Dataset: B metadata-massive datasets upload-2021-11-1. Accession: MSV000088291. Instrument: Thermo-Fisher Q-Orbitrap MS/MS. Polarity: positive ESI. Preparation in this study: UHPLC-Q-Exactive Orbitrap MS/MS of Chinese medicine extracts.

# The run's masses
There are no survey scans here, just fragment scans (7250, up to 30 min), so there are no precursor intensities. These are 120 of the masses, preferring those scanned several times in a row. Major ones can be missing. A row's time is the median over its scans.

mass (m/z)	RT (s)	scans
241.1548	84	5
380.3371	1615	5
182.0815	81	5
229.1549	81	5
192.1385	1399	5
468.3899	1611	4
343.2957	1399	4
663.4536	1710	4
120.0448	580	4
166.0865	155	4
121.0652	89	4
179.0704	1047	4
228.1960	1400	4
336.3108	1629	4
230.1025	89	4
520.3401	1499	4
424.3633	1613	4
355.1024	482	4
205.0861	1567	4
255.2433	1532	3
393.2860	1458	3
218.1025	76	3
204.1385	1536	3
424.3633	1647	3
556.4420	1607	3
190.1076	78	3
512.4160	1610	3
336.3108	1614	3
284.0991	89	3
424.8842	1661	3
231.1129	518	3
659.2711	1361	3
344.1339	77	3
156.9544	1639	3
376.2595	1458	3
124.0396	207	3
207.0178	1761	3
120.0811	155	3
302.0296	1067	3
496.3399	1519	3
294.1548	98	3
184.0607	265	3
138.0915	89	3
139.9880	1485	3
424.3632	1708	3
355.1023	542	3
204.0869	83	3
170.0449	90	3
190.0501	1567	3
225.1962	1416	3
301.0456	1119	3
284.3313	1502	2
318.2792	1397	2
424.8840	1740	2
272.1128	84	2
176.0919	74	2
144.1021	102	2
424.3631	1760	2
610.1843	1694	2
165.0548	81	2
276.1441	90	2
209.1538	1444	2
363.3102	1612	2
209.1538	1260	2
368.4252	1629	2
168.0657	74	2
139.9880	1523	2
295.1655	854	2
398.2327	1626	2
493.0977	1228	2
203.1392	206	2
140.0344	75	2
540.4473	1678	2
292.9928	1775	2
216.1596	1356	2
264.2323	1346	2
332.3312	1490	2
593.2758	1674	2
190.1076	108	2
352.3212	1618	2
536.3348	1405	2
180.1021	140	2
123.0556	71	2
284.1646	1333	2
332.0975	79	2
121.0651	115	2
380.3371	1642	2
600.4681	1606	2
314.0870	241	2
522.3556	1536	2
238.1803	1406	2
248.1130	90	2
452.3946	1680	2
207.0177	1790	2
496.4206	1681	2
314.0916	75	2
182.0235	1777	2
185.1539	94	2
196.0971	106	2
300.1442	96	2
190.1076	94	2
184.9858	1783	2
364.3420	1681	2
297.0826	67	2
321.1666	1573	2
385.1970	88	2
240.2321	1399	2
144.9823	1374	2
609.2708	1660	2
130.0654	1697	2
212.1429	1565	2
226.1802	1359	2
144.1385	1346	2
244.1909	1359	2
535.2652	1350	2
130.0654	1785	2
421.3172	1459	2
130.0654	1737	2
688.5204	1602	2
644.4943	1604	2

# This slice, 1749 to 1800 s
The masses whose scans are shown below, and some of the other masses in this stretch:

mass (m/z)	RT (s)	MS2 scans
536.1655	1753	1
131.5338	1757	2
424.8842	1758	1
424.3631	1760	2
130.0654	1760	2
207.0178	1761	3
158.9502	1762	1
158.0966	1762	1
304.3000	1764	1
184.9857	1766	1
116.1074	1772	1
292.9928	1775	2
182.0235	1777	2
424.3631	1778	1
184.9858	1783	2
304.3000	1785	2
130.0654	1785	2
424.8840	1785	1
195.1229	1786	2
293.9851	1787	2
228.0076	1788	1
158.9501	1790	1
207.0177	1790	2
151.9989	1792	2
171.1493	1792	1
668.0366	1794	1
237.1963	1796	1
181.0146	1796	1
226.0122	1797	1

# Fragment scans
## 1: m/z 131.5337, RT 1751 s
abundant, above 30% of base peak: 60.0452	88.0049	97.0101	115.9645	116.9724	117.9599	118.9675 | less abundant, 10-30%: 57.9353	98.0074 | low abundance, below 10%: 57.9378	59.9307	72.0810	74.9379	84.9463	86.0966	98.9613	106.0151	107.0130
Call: Formula: undetermined. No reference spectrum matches.

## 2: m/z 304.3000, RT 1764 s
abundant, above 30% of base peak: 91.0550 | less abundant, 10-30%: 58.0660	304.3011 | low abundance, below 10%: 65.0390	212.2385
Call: [M]+ of C21H38N; probably Benzododecinium, CCCCCCCCCCCC[N+](C)(C)Cc1ccccc1 or a near isomer. (p = 0.79). Likely class: Benzene and substituted derivatives.
Peak assignments: 58.0660 C3H8N+; 65.0390 C5H5+; 91.0550 C7H7+; 212.2385 C14H30N+ loss of C7H8; 304.3011 C21H38N+ precursor

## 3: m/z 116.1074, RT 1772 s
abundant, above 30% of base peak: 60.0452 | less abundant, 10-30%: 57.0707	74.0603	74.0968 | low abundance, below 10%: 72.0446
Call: Composition C6H14NO+; not identified further. (p = 1.00). Likely class: Carboxylic acids and derivatives.
Peak assignments: 57.0707 C4H9+ loss of C2H5NO; 60.0452 C2H6NO+ loss of C4H8; 72.0446 C3H6NO+ loss of C3H8; 74.0603 C3H8NO+ loss of C3H6; 74.0968 C4H12N+ loss of C2H2O

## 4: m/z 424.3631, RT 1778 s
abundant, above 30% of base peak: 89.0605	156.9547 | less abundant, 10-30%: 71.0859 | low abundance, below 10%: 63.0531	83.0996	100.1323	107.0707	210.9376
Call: Best ion formula, uncertain: C22H50NO6+. Much of the strong signal is not assigned to this ion.

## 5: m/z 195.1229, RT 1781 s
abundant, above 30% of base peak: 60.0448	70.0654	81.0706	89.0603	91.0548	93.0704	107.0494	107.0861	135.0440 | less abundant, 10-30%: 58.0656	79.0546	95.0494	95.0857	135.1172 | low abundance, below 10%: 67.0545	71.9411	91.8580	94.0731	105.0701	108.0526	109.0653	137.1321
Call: Fragments with one fitting formula: 89.0603 C4H9O2+, 70.0654 C4H8N+, 60.0448 C2H6NO+, 58.0656 C3H8N+. Formula: undetermined. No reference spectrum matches.

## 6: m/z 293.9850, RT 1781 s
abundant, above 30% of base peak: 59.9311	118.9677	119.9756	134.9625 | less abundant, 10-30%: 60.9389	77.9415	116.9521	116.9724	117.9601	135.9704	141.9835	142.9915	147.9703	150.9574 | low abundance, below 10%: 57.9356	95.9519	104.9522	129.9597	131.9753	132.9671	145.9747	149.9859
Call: Reads as inorganic or metal-containing ion. (p = 0.80)

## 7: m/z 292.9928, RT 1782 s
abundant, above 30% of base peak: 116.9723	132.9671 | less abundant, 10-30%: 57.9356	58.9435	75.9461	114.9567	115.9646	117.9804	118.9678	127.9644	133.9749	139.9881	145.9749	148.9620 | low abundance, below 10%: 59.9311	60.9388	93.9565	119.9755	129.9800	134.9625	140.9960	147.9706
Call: Reads as inorganic or metal-containing ion. (p = 0.80)

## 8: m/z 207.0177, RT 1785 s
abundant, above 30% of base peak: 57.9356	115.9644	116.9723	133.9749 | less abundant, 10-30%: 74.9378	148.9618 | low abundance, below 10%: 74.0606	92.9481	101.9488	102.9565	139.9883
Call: Reads as inorganic or metal-containing ion. (p = 0.80)

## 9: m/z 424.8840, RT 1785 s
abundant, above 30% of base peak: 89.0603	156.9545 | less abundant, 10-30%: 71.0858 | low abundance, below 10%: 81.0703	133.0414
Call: Fragments with one fitting formula: 89.0603 C4H9O2+, 81.0703 C6H9+, 71.0858 C5H11+. Formula: undetermined. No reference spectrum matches.

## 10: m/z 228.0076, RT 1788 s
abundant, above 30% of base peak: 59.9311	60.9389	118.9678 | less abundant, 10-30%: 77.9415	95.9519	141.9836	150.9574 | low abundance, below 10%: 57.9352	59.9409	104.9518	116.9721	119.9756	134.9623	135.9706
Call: Reads as inorganic or metal-containing ion. (p = 0.80)

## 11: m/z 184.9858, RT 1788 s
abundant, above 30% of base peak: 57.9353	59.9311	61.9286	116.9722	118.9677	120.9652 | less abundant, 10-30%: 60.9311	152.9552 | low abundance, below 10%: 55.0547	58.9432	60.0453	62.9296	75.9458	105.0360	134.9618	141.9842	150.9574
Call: Reads as inorganic or metal-containing ion. (p = 0.80)

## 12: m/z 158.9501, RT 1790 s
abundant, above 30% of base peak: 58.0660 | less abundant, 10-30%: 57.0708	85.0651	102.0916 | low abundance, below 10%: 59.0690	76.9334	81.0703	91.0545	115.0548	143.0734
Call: Formula: undetermined. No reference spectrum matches.

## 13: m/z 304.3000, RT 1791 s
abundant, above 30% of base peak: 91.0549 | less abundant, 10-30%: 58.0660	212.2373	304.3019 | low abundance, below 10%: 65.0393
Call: [M]+ of C21H38N; probably Benzododecinium, CCCCCCCCCCCC[N+](C)(C)Cc1ccccc1 or a near isomer. (p = 0.79). Likely class: Benzene and substituted derivatives.
Peak assignments: 58.0660 C3H8N+; 65.0393 C5H5+; 91.0549 C7H7+; 212.2373 C14H30N+ loss of C7H8; 304.3019 C21H38N+ precursor

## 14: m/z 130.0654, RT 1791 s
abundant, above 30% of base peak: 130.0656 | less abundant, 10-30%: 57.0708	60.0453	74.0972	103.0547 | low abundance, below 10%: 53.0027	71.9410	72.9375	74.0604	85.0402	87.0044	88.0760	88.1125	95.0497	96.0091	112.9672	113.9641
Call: Best ion formula, uncertain: C9H8N+. The call may need more than this one scan.

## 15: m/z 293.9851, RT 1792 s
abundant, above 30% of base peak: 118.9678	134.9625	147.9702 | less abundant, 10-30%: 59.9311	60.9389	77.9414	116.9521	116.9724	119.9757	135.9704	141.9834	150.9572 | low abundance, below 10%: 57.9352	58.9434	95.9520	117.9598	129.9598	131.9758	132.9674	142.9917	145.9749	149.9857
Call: Reads as inorganic or metal-containing ion. (p = 0.80)

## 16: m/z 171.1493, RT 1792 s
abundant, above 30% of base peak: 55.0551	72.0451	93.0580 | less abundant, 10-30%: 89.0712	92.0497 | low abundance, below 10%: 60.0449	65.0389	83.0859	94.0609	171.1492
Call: C9H19N2O+; most likely C9H18N2O as [M+H]+. No structure assigned. (p = 0.88).
Peak assignments: 55.0551 C4H7+ loss of C5H12N2O; 60.0449 C2H6NO+ loss of C7H13N; 65.0389 C5H5+; 72.0451 C3H6NO+ loss of C6H13N; 83.0859 C6H11+ loss of C3H8N2O; 89.0712 C3H9N2O+ loss of C6H10; 92.0497 C6H6N+; 93.0580 C6H7N+•; 171.1492 C9H19N2O+ precursor
Candidates for C9H18N2O [M+H]+, with the chance of each: 3-Cyclohexyl-1,1-dimethylurea, CN(C)C(=O)NC1CCCCC1 0.35; not listed 0.65

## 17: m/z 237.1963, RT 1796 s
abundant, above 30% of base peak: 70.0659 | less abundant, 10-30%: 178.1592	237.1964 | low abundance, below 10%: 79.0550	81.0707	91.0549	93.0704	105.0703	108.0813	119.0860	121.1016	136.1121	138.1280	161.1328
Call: C14H25N2O+; most likely C14H24N2O as [M+H]+. No structure assigned. (p = 0.76).
Peak assignments: 70.0659 C4H8N+ loss of C10H17NO; 79.0550 C6H7+ loss of C8H18N2O; 81.0707 C6H9+ loss of C8H16N2O; 91.0549 C7H7+ loss of C7H18N2O; 93.0704 C7H9+ loss of C7H16N2O; 105.0703 C8H9+ loss of C6H16N2O; 108.0813 C7H10N+ loss of C7H15NO; 119.0860 C9H11+ loss of C5H14N2O; 121.1016 C9H13+ loss of C5H12N2O; 136.1121 C9H14N+ loss of C5H11NO; 138.1280 C9H16N+ loss of C5H9NO; 161.1328 C12H17+ loss of C2H8N2O; 178.1592 C12H20N+ loss of C2H5NO; 237.1964 C14H25N2O+ precursor

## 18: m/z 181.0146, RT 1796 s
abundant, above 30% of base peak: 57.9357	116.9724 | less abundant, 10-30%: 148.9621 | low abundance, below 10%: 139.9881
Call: Reads as inorganic or metal-containing ion. (p = 0.80)

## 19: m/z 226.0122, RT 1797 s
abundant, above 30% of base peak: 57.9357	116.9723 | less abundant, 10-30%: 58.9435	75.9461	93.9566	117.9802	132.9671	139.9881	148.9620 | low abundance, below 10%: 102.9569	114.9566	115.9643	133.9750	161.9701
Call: Reads as inorganic or metal-containing ion. (p = 0.80)

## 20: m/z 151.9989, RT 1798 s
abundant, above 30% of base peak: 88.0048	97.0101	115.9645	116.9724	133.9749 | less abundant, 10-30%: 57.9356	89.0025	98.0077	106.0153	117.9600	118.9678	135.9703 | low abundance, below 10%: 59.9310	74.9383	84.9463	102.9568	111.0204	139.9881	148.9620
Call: Reads as inorganic or metal-containing ion. (p = 0.80)

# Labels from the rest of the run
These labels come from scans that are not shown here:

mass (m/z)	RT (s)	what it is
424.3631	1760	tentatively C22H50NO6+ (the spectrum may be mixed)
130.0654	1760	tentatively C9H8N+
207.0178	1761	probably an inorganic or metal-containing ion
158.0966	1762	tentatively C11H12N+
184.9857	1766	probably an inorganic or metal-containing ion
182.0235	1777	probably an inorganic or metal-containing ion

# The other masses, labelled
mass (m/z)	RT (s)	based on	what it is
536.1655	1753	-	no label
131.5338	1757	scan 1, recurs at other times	no label (perhaps background, or a peak's tail)
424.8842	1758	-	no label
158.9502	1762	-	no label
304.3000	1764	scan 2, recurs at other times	likely Benzododecinium or an isomer, C21H38N [M]+, usually a lab contaminant (perhaps background, or a peak's tail)
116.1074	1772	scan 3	C6H14NO+
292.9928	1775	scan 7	probably an inorganic or metal-containing ion
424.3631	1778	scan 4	tentatively C22H50NO6+ (the spectrum may be mixed)
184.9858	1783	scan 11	probably an inorganic or metal-containing ion
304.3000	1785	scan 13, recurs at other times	likely Benzododecinium or an isomer, C21H38N [M]+, usually a lab contaminant (perhaps background, or a peak's tail)
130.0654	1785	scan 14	tentatively C9H8N+
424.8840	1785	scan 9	no label
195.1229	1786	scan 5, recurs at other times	no label (perhaps background, or a peak's tail)
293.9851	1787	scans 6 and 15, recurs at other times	probably an inorganic or metal-containing ion (perhaps background, or a peak's tail)
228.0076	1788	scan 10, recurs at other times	probably an inorganic or metal-containing ion (perhaps background, or a peak's tail)
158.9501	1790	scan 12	no label
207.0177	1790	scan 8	probably an inorganic or metal-containing ion
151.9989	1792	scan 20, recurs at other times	probably an inorganic or metal-containing ion (perhaps background, or a peak's tail)
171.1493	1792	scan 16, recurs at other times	probably C9H18N2O [M+H]+ (perhaps background, or a peak's tail)
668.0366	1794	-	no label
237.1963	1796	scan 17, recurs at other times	probably C14H24N2O [M+H]+ (perhaps background, or a peak's tail)
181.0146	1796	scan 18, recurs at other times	probably an inorganic or metal-containing ion (perhaps background, or a peak's tail)
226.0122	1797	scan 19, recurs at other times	probably an inorganic or metal-containing ion (perhaps background, or a peak's tail)